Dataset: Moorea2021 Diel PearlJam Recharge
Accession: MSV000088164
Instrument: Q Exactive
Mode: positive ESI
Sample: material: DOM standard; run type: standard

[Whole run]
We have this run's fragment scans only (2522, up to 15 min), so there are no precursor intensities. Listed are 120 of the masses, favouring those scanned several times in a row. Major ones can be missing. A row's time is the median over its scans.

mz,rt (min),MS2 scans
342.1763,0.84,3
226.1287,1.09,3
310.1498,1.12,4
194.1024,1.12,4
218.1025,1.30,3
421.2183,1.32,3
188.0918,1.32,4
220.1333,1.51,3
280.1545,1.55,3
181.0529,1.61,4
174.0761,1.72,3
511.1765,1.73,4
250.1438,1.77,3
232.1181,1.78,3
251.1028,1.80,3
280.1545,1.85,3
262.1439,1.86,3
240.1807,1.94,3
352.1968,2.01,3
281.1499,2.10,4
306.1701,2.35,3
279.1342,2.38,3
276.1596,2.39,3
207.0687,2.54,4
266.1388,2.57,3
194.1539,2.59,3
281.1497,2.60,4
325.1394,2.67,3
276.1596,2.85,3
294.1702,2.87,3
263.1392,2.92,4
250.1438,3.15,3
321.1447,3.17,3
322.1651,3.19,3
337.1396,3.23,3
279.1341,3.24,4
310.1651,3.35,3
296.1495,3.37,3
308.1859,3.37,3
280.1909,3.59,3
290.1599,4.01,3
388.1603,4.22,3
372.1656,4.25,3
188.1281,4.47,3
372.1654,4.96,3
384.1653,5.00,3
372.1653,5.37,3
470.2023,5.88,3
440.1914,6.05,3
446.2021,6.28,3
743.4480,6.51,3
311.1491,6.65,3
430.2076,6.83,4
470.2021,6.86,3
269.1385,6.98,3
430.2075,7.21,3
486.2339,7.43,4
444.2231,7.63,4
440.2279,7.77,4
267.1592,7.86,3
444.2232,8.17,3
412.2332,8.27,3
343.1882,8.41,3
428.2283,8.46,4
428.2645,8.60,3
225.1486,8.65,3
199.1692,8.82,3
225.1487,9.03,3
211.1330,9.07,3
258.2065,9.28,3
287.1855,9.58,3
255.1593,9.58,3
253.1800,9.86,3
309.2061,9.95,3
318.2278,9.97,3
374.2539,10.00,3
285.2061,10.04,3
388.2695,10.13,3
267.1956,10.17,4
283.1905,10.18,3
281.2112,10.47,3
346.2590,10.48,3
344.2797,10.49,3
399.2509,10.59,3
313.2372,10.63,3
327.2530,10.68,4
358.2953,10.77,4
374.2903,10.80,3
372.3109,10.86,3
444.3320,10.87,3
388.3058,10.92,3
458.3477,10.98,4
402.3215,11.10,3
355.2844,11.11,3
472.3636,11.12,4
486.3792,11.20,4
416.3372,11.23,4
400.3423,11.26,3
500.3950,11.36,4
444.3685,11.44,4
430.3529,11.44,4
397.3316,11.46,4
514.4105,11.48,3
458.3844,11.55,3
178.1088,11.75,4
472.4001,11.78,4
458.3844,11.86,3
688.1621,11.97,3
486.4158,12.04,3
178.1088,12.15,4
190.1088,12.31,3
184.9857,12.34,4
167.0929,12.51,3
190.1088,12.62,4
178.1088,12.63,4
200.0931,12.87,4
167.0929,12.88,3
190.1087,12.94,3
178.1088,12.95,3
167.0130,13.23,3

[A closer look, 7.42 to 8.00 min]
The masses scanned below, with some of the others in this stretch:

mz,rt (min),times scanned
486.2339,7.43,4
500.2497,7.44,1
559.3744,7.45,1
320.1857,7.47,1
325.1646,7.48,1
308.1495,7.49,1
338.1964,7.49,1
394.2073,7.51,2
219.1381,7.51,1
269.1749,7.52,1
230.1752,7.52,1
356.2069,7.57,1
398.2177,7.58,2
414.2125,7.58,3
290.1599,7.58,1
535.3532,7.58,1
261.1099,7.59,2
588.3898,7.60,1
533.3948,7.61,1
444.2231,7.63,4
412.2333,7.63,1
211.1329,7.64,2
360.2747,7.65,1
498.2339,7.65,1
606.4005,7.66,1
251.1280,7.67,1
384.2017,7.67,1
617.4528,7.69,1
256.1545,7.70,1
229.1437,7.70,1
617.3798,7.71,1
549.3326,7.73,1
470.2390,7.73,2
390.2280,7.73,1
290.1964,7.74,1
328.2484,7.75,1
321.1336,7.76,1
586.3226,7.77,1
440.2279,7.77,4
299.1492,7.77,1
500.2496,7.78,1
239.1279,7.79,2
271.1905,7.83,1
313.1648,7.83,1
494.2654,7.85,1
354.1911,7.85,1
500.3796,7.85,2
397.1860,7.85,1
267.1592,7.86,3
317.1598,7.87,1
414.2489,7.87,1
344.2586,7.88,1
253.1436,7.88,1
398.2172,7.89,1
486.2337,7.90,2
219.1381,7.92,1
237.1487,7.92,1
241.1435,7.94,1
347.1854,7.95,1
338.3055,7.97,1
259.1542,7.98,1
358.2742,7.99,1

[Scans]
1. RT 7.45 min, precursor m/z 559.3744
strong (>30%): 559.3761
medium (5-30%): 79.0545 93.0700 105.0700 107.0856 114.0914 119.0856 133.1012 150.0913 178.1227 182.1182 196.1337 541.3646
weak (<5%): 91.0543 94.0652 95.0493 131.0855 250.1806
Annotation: Composition C32H51N2O6+; not identified further.
Peak formulas, by exact mass:
  79.0545 C6H7+
  91.0543 C7H7+
  93.0700 C7H9+
  94.0652 C6H8N+
  95.0493 C6H7O+
  105.0700 C8H9+
  107.0856 C8H11+
  114.0914 C6H12NO+
  119.0856 C9H11+
  131.0855 C10H11+
  133.1012 C10H13+
  150.0913 C9H12NO+
  178.1227 C11H16NO+
  182.1182 C10H16NO2+
  196.1337 C11H18NO2+
  250.1806 C15H24NO2+
  541.3646 C32H49N2O5+ loss of H2O
  559.3761 precursor

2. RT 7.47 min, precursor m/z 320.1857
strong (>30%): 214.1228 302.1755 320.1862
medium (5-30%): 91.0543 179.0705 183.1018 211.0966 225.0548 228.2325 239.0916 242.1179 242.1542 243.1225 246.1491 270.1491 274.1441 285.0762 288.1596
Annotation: Likely formula C18H25NO4 ([M+H]+, ion C18H26NO4+).
Peak formulas, by exact mass:
  91.0543 C7H7+
  179.0705 C10H11O3+ loss of C8H15NO
  183.1018 C10H15O3+ loss of C8H11NO
  211.0966 C11H15O4+ loss of C7H11N
  214.1228 C14H16NO+ loss of C4H10O3
  242.1179 C15H16NO2+
  242.1542 C16H20NO+ loss of C2H6O3
  246.1491 C15H20NO2+ loss of C3H6O2
  270.1491 C17H20NO2+
  274.1441 C16H20NO3+ loss of C2H6O
  288.1596 C17H22NO3+ loss of CH4O
  302.1755 C18H24NO3+ loss of H2O
  320.1862 precursor

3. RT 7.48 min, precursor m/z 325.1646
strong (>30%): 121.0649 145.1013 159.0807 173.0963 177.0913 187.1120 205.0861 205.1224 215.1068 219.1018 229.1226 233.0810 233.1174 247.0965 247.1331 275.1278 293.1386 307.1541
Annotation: Likely formula C17H24O6 ([M+H]+, ion C17H25O6+).
Peak formulas, by exact mass:
  121.0649 C8H9O+
  145.1013 C11H13+ loss of C6H12O6
  159.0807 C11H11O+ loss of C6H14O5
  173.0963 C12H13O+ loss of C5H12O5
  177.0913 C11H13O2+ loss of C6H12O4
  187.1120 C13H15O+ loss of C4H10O5
  205.0861 C12H13O3+ loss of C5H12O3
  205.1224 C13H17O2+ loss of C4H8O4
  215.1068 C14H15O2+
  219.1018 C13H15O3+ loss of C4H10O3
  229.1226 C15H17O2+
  233.1174 C14H17O3+ loss of C3H8O3
  247.0965 C14H15O4+
  247.1331 C15H19O3+ loss of C2H6O3
  275.1278 C16H19O4+
  293.1386 C16H21O5+ loss of CH4O
  307.1541 C17H23O5+ loss of H2O

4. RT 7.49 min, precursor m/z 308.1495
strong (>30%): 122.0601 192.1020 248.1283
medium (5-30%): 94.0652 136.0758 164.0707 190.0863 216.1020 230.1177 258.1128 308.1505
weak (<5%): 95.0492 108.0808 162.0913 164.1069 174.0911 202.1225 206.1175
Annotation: Level 3: related to the [M+H]+ ion of a known compound, COC(Cc1ccc(NC(C)=O)cc1)C(=O)O, with +C4H6O (+70.0419 Da). So [M+H]+ of C16H21NO5. The formula is firmer than the structure.
Peak formulas, by exact mass:
  94.0652 C6H8N+
  95.0492 C6H7O+
  122.0601 C7H8NO+ loss of C9H14O4
  136.0758 C8H10NO+ loss of C8H12O4
  162.0913 C10H12NO+ loss of C6H10O4
  164.0707 C9H10NO2+ loss of C7H12O3
  164.1069 C10H14NO+ loss of C6H8O4
  192.1020 C11H14NO2+ loss of C5H8O3
  202.1225 C13H16NO+ loss of C3H6O4
  206.1175 C12H16NO2+ loss of C4H6O3
  216.1020 C13H14NO2+ loss of C3H8O3
  230.1177 C14H16NO2+ loss of C2H6O3
  248.1283 C14H18NO3+ loss of C2H4O2
  258.1128 C15H16NO3+
  308.1505 precursor

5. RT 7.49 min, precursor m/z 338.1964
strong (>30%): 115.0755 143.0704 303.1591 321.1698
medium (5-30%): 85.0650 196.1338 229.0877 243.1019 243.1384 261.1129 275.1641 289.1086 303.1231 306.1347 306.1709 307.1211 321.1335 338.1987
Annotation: Composition C18H28NO5+; not identified further.
Peak formulas, by exact mass:
  85.0650 C5H9O+
  115.0755 C6H11O2+
  143.0704 C7H11O3+ loss of C11H17NO2
  196.1338 C11H18NO2+ loss of C7H10O3
  243.1019 C15H15O3+
  243.1384 C16H19O2+
  261.1129 C15H17O4+
  275.1641 C17H23O3+ loss of CH5NO2
  303.1591 C18H23O4+ loss of H2O + NH3
  306.1709 C17H24NO4+ loss of CH4O
  321.1698 C18H25O5+ loss of NH3
  338.1987 precursor

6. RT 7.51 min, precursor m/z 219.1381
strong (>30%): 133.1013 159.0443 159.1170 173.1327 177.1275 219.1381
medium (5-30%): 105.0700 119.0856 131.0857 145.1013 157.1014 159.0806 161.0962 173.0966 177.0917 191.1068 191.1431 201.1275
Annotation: Composition C14H19O2+; not identified further.
Peak formulas, by exact mass:
  105.0700 C8H9+ loss of C6H10O2
  119.0856 C9H11+ loss of C5H8O2
  131.0857 C10H11+ loss of C4H8O2
  133.1013 C10H13+ loss of C4H6O2
  145.1013 C11H13+ loss of C3H6O2
  157.1014 C12H13+ loss of C2H6O2
  159.0806 C11H11O+ loss of C3H8O
  159.1170 C12H15+ loss of C2H4O2
  161.0962 C11H13O+ loss of C3H6O
  173.0966 C12H13O+ loss of C2H6O
  173.1327 C13H17+ loss of CH2O2
  177.0917 C11H13O2+ loss of C3H6
  177.1275 C12H17O+ loss of C2H2O
  191.1068 C12H15O2+ loss of C2H4
  191.1431 C13H19O+ loss of CO
  201.1275 C14H17O+ loss of H2O
  219.1381 precursor

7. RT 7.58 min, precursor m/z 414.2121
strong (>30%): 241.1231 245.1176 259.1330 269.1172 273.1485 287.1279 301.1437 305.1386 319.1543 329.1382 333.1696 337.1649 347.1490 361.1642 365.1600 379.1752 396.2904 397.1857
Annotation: Likely formula C20H28O8 ([M+NH4]+, ion C20H32NO8+).
Peak formulas, by exact mass:
  269.1172 C17H17O3+
  273.1485 C17H21O3+
  287.1279 C17H19O4+
  301.1437 C18H21O4+
  305.1386 C17H21O5+
  319.1543 C18H23O5+
  329.1382 C19H21O5+
  333.1696 C19H25O5+
  337.1649 C18H25O6+ loss of C2H7NO2
  347.1490 C19H23O6+
  361.1642 C20H25O6+ loss of 2 H2O + NH3
  365.1600 C19H25O7+
  379.1752 C20H27O7+ loss of H2O + NH3
  397.1857 C20H29O8+ loss of NH3

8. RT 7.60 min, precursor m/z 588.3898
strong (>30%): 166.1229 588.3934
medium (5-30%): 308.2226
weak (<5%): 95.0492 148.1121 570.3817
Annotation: Composition C34H54NO7+; not identified further.
Peak formulas, by exact mass:
  166.1229 C10H16NO+
  308.2226 C18H30NO3+
  588.3934 precursor

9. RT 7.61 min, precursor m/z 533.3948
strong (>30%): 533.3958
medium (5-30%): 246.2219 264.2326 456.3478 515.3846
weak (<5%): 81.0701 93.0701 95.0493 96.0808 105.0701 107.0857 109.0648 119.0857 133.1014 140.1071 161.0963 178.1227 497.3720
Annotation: Composition C31H53N2O5+; not identified further.
Peak formulas, by exact mass:
  81.0701 C6H9+
  93.0701 C7H9+
  95.0493 C6H7O+
  96.0808 C6H10N+
  105.0701 C8H9+
  107.0857 C8H11+
  109.0648 C7H9O+
  119.0857 C9H11+
  133.1014 C10H13+
  140.1071 C8H14NO+
  161.0963 C11H13O+
  178.1227 C11H16NO+
  246.2219 C17H28N+
  264.2326 C17H30NO+
  456.3478 C29H46NO3+ loss of C2H7NO2
  515.3846 C31H51N2O4+ loss of H2O
  533.3958 precursor

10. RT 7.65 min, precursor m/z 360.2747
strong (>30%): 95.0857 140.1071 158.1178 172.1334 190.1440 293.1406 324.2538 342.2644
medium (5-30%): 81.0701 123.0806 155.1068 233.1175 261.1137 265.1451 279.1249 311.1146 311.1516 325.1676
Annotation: Likely formula C19H37NO5 ([M+H]+, ion C19H38NO5+).
Peak formulas, by exact mass:
  81.0701 C6H9+
  95.0857 C7H11+
  123.0806 C8H11O+
  140.1071 C8H14NO+
  155.1068 C9H15O2+
  158.1178 C8H16NO2+
  172.1334 C9H18NO2+ loss of C10H20O3
  190.1440 C9H20NO3+ loss of C10H18O2
  324.2538 C19H34NO3+ loss of 2 H2O
  342.2644 C19H36NO4+ loss of H2O

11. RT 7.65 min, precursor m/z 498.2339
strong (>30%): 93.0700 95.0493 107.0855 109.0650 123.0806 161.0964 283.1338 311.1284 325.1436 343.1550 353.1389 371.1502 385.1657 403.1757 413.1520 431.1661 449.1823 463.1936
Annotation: Composition C24H36NO10+; not identified further.
Peak formulas, by exact mass:
  93.0700 C7H9+
  95.0493 C6H7O+
  107.0855 C8H11+
  109.0650 C7H9O+
  123.0806 C8H11O+
  161.0964 C11H13O+
  353.1389 C21H21O5+
  371.1502 C21H23O6+
  385.1657 C22H25O6+
  403.1757 C22H27O7+
  449.1823 C23H29O9+

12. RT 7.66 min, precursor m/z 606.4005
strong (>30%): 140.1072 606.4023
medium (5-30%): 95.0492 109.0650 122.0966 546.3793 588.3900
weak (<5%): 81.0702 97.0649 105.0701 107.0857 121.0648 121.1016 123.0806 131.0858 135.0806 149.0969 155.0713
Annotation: Composition C34H56NO8+; not identified further.
Peak formulas, by exact mass:
  95.0492 C6H7O+
  97.0649 C6H9O+
  105.0701 C8H9+
  107.0857 C8H11+
  109.0650 C7H9O+
  121.1016 C9H13+
  122.0966 C8H12N+
  123.0806 C8H11O+
  135.0806 C9H11O+
  140.1072 C8H14NO+
  546.3793 C32H52NO6+ loss of C2H4O2
  588.3900 C34H54NO7+ loss of H2O
  606.4023 precursor

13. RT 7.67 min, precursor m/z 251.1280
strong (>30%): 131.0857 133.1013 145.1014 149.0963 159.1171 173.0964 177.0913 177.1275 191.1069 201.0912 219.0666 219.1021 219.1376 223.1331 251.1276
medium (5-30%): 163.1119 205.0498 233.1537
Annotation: Composition C14H19O4+; not identified further.
Peak formulas, by exact mass:
  131.0857 C10H11+ loss of C4H8O4
  133.1013 C10H13+ loss of C4H6O4
  145.1014 C11H13+ loss of C3H6O4
  149.0963 C10H13O+ loss of C4H6O3
  159.1171 C12H15+ loss of C2H4O4
  163.1119 C11H15O+ loss of C3H4O3
  173.0964 C12H13O+ loss of C2H6O3
  177.0913 C11H13O2+ loss of C3H6O2
  177.1275 C12H17O+ loss of C2H2O3
  191.1069 C12H15O2+ loss of C2H4O2
  201.0912 C13H13O2+
  219.1021 C13H15O3+ loss of CH4O
  223.1331 C13H19O3+ loss of CO
  251.1276 precursor

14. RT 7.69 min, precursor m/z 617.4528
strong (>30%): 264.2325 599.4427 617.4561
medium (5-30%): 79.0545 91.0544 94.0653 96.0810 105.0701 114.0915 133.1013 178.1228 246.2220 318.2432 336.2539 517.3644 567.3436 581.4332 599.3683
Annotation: Likely formula C36H60N2O6 ([M+H]+, ion C36H61N2O6+).
Peak formulas, by exact mass:
  79.0545 C6H7+
  91.0544 C7H7+
  94.0653 C6H8N+
  96.0810 C6H10N+
  105.0701 C8H9+
  114.0915 C6H12NO+
  133.1013 C10H13+
  178.1228 C11H16NO+
  246.2220 C17H28N+
  264.2325 C17H30NO+
  318.2432 C20H32NO2+
  336.2539 C20H34NO3+
  517.3644 C30H49N2O5+ loss of C6H12O
  581.4332 C36H57N2O4+ loss of 2 H2O
  599.4427 C36H59N2O5+ loss of H2O
  617.4561 precursor

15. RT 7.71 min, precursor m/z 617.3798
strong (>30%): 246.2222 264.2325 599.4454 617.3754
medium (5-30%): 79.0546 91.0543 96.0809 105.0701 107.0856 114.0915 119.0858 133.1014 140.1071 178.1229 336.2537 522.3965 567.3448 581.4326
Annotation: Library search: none. No confident formula. Small ions: 140.1071 C8H14NO+, 133.1014 C10H13+, 119.0858 C9H11+, 114.0915 C6H12NO+, 107.0856 C8H11+, 105.0701 C8H9+, 96.0809 C6H10N+, 91.0543 C7H7+, 79.0546 C6H7+.

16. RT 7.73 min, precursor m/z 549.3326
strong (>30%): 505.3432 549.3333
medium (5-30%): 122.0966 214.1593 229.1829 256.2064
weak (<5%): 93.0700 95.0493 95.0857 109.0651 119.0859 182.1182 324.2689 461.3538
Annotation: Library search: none. Formula candidates: C33H45N2O5+ 0.57. If right, neutral C33H44N2O5, [M+H]+. Under C33H45N2O5+: assigned ions: 505.3432 C32H45N2O3+, 324.2689 C23H34N+, 256.2064 C18H26N+, 214.1593 C15H20N+, 182.1182 C10H16NO2+, 122.0966 C8H12N+. Neutral losses: CO2 to 505.3432.

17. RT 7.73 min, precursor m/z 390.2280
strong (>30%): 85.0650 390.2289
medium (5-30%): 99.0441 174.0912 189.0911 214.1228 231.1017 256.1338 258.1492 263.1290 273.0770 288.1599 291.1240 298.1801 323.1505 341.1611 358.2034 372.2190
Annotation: Composition C22H32NO5+; not identified further.
Peak formulas, by exact mass:
  85.0650 C5H9O+
  99.0441 C5H7O2+
  174.0912 C11H12NO+
  189.0911 C12H13O2+
  214.1228 C14H16NO+ loss of C8H16O4
  231.1017 C14H15O3+ loss of C8H17NO2
  256.1338 C16H18NO2+ loss of C6H14O3
  258.1492 C16H20NO2+ loss of C6H12O3
  263.1290 C15H19O4+ loss of C7H13NO
  288.1599 C17H22NO3+ loss of C5H10O2
  291.1240 C16H19O5+ loss of C6H13N
  298.1801 C19H24NO2+ loss of C3H8O3
  390.2289 precursor

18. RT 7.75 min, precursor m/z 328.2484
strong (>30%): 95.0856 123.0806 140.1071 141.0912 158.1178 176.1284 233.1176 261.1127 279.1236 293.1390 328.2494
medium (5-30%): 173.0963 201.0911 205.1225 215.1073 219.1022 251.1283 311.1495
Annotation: Tentative composition C18H34NO4+. This spectrum alone may not be enough to confirm it.
Peak formulas, by exact mass:
  95.0856 C7H11+
  123.0806 C8H11O+
  140.1071 C8H14NO+ loss of C10H20O3
  141.0912 C8H13O2+ loss of C10H21NO2
  158.1178 C8H16NO2+ loss of C10H18O2
  173.0963 C12H13O+
  176.1284 C8H18NO3+ loss of C10H16O
  328.2494 precursor

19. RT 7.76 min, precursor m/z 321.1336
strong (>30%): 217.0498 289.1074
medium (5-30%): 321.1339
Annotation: Likely formula C17H20O6 ([M+H]+, ion C17H21O6+).
Peak formulas, by exact mass:
  217.0498 C12H9O4+ loss of C5H12O2
  289.1074 C16H17O5+ loss of CH4O
  321.1339 precursor

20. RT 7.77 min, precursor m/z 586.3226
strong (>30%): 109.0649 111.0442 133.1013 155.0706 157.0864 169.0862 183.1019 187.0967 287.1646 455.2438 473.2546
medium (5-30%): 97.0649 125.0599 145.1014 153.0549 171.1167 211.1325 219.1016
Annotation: Likely formula C29H44O11 ([M+NH4]+, ion C29H48NO11+).
Peak formulas, by exact mass:
  97.0649 C6H9O+
  109.0649 C7H9O+
  111.0442 C6H7O2+
  125.0599 C7H9O2+
  133.1013 C10H13+
  145.1014 C11H13+
  153.0549 C8H9O3+
  155.0706 C8H11O3+
  157.0864 C8H13O3+
  169.0862 C9H13O3+
  171.1167 C13H15+
  183.1019 C10H15O3+
  187.0967 C9H15O4+
  211.1325 C12H19O3+
  219.1016 C13H15O3+
  287.1646 C18H23O3+
  455.2438 C27H35O6+
  473.2546 C27H37O7+

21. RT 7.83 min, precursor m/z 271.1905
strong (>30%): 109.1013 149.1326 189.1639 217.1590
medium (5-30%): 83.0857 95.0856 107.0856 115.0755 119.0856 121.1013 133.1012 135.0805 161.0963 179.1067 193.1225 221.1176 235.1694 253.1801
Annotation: Likely formula C15H26O4 ([M+H]+, ion C15H27O4+).
Peak formulas, by exact mass:
  83.0857 C6H11+ loss of C9H16O4
  95.0856 C7H11+ loss of C8H16O4
  107.0856 C8H11+ loss of C7H16O4
  109.1013 C8H13+ loss of C7H14O4
  115.0755 C6H11O2+ loss of C9H16O2
  119.0856 C9H11+
  121.1013 C9H13+ loss of C6H14O4
  133.1012 C10H13+
  135.0805 C9H11O+
  149.1326 C11H17+ loss of C4H10O4
  189.1639 C14H21+
  193.1225 C12H17O2+
  217.1590 C15H21O+ loss of 3 H2O
  235.1694 C15H23O2+ loss of 2 H2O
  253.1801 C15H25O3+ loss of H2O

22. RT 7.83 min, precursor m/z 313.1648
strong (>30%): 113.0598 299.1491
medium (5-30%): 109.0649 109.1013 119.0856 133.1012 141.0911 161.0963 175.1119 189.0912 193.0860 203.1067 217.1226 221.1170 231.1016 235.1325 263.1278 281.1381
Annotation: Likely formula C16H24O6 ([M+H]+, ion C16H25O6+).
Peak formulas, by exact mass:
  109.0649 C7H9O+
  109.1013 C8H13+
  113.0598 C6H9O2+
  119.0856 C9H11+ loss of C7H14O6
  133.1012 C10H13+ loss of C6H12O6
  141.0911 C8H13O2+ loss of C8H12O4
  161.0963 C11H13O+ loss of C5H12O5
  175.1119 C12H15O+ loss of C4H10O5
  193.0860 C11H13O3+ loss of C5H12O3
  203.1067 C13H15O2+
  217.1226 C14H17O2+
  221.1170 C13H17O3+ loss of C3H8O3
  231.1016 C14H15O3+
  235.1325 C14H19O3+ loss of C2H6O3
  263.1278 C15H19O4+
  281.1381 C15H21O5+ loss of CH4O
  299.1491 C15H23O6+ loss of CH2

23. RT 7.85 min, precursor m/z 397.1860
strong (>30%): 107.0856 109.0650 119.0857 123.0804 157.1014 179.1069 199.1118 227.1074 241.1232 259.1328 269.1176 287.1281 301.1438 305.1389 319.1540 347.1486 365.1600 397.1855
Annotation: Likely formula C20H28O8 ([M+H]+, ion C20H29O8+).
Peak formulas, by exact mass:
  107.0856 C8H11+
  109.0650 C7H9O+
  119.0857 C9H11+
  123.0804 C8H11O+
  157.1014 C12H13+
  179.1069 C11H15O2+
  199.1118 C14H15O+ loss of C6H14O7
  259.1328 C16H19O3+ loss of C4H10O5
  269.1176 C17H17O3+
  287.1281 C17H19O4+
  301.1438 C18H21O4+
  305.1389 C17H21O5+ loss of C3H8O3
  319.1540 C18H23O5+ loss of C2H6O3
  347.1486 C19H23O6+
  365.1600 C19H25O7+ loss of CH4O
  397.1855 precursor

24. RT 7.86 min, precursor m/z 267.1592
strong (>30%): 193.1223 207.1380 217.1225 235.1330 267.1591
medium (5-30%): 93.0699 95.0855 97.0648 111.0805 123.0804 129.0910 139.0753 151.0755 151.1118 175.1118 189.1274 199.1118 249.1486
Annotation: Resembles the [M+H]+ spectrum of Methyl jasmonate (CCC=CCC1C(=O)CCC1CC(=O)OC, m/z 225.1485); the precursor differs by +C2H2O. Formula C15H22O4, [M+H]+. Suggests an acetyl group added. The formula is firmer than the structure.
Peak formulas, by exact mass:
  93.0699 C7H9+ loss of C8H14O4
  95.0855 C7H11+ loss of C8H12O4
  97.0648 C6H9O+ loss of C9H14O3
  111.0805 C7H11O+ loss of C8H12O3
  123.0804 C8H11O+ loss of C7H12O3
  139.0753 C8H11O2+ loss of C7H12O2
  151.0755 C9H11O2+ loss of C6H12O2
  151.1118 C10H15O+ loss of C5H8O3
  175.1118 C12H15O+ loss of C3H8O3
  189.1274 C13H17O+ loss of C2H6O3
  193.1223 C12H17O2+ loss of C3H6O2
  207.1380 C13H19O2+ loss of C2H4O2
  217.1225 C14H17O2+
  235.1330 C14H19O3+ loss of CH4O
  249.1486 C15H21O3+ loss of H2O
  267.1591 precursor

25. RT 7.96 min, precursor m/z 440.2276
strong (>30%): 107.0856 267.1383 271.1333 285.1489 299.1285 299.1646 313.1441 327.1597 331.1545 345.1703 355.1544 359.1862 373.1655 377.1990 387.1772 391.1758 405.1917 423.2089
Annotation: Likely formula C22H30O8 ([M+NH4]+, ion C22H34NO8+).
Peak formulas, by exact mass:
  107.0856 C8H11+
  299.1646 C19H23O3+
  313.1441 C19H21O4+
  327.1597 C20H23O4+
  331.1545 C19H23O5+
  345.1703 C20H25O5+
  355.1544 C21H23O5+
  359.1862 C21H27O5+
  373.1655 C21H25O6+
  391.1758 C21H27O7+
  405.1917 C22H29O7+ loss of H2O + NH3

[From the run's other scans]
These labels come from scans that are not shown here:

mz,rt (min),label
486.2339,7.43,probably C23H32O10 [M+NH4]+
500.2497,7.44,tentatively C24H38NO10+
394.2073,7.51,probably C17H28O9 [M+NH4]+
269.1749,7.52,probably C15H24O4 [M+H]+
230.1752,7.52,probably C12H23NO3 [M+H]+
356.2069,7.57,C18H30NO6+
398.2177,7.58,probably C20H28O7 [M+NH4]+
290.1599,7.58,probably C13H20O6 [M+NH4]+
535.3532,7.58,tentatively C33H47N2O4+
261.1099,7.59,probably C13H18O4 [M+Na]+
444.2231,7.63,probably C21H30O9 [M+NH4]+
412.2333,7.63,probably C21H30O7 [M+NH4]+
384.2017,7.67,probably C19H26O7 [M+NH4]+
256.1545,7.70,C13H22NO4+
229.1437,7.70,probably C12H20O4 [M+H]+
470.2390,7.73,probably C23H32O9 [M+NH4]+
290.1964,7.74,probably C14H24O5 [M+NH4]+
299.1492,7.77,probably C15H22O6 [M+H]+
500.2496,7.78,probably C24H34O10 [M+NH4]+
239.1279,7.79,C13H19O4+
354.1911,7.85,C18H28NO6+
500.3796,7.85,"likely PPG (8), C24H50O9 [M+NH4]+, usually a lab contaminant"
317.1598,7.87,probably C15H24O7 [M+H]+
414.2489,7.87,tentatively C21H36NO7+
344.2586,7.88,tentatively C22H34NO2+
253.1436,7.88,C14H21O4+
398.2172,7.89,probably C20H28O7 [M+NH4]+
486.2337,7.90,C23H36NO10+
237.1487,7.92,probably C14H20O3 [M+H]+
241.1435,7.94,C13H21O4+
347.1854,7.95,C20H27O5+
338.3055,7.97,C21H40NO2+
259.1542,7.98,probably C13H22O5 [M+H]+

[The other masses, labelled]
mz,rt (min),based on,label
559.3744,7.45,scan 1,C32H51N2O6+
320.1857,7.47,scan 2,probably C18H25NO4 [M+H]+
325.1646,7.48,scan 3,probably C17H24O6 [M+H]+
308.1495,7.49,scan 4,probably C16H21NO5 [M+H]+
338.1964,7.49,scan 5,C18H28NO5+
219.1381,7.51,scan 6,C14H19O2+
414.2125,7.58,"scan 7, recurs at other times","probably C20H28O8 [M+NH4]+ (perhaps background, or a peak's tail)"
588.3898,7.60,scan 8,C34H54NO7+
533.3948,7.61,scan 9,C31H53N2O5+
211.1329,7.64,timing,probably [M+H-H2O]+ of the molecule that gives 229.1437 (C12H20O4)
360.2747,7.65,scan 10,probably C19H37NO5 [M+H]+
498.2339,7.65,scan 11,C24H36NO10+
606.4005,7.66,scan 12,C34H56NO8+
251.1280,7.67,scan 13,C14H19O4+
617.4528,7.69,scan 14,probably C36H60N2O6 [M+H]+
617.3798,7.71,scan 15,no label
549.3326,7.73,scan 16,no label
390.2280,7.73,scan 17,C22H32NO5+
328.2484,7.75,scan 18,tentatively C18H34NO4+
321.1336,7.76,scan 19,probably C17H20O6 [M+H]+
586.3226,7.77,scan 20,probably C29H44O11 [M+NH4]+
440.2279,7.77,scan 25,probably C22H30O8 [M+NH4]+
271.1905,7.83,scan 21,probably C15H26O4 [M+H]+
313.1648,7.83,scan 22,probably C16H24O6 [M+H]+
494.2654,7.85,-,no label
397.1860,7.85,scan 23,probably C20H28O8 [M+H]+
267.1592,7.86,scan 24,probably C15H22O4 [M+H]+
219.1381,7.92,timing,probably [M+H-H2O]+ of the molecule that gives 237.1487 (C14H20O3)
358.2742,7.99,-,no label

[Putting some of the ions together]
- At 7.70 min, 2 masses probably come from one molecule, C12H20O4: 229.1437 [M+H]+ and 211.1329 [M+H-H2O]+.
- At 7.92 min, 2 masses probably come from one molecule, C14H20O3: 237.1487 [M+H]+ and 219.1381 [M+H-H2O]+.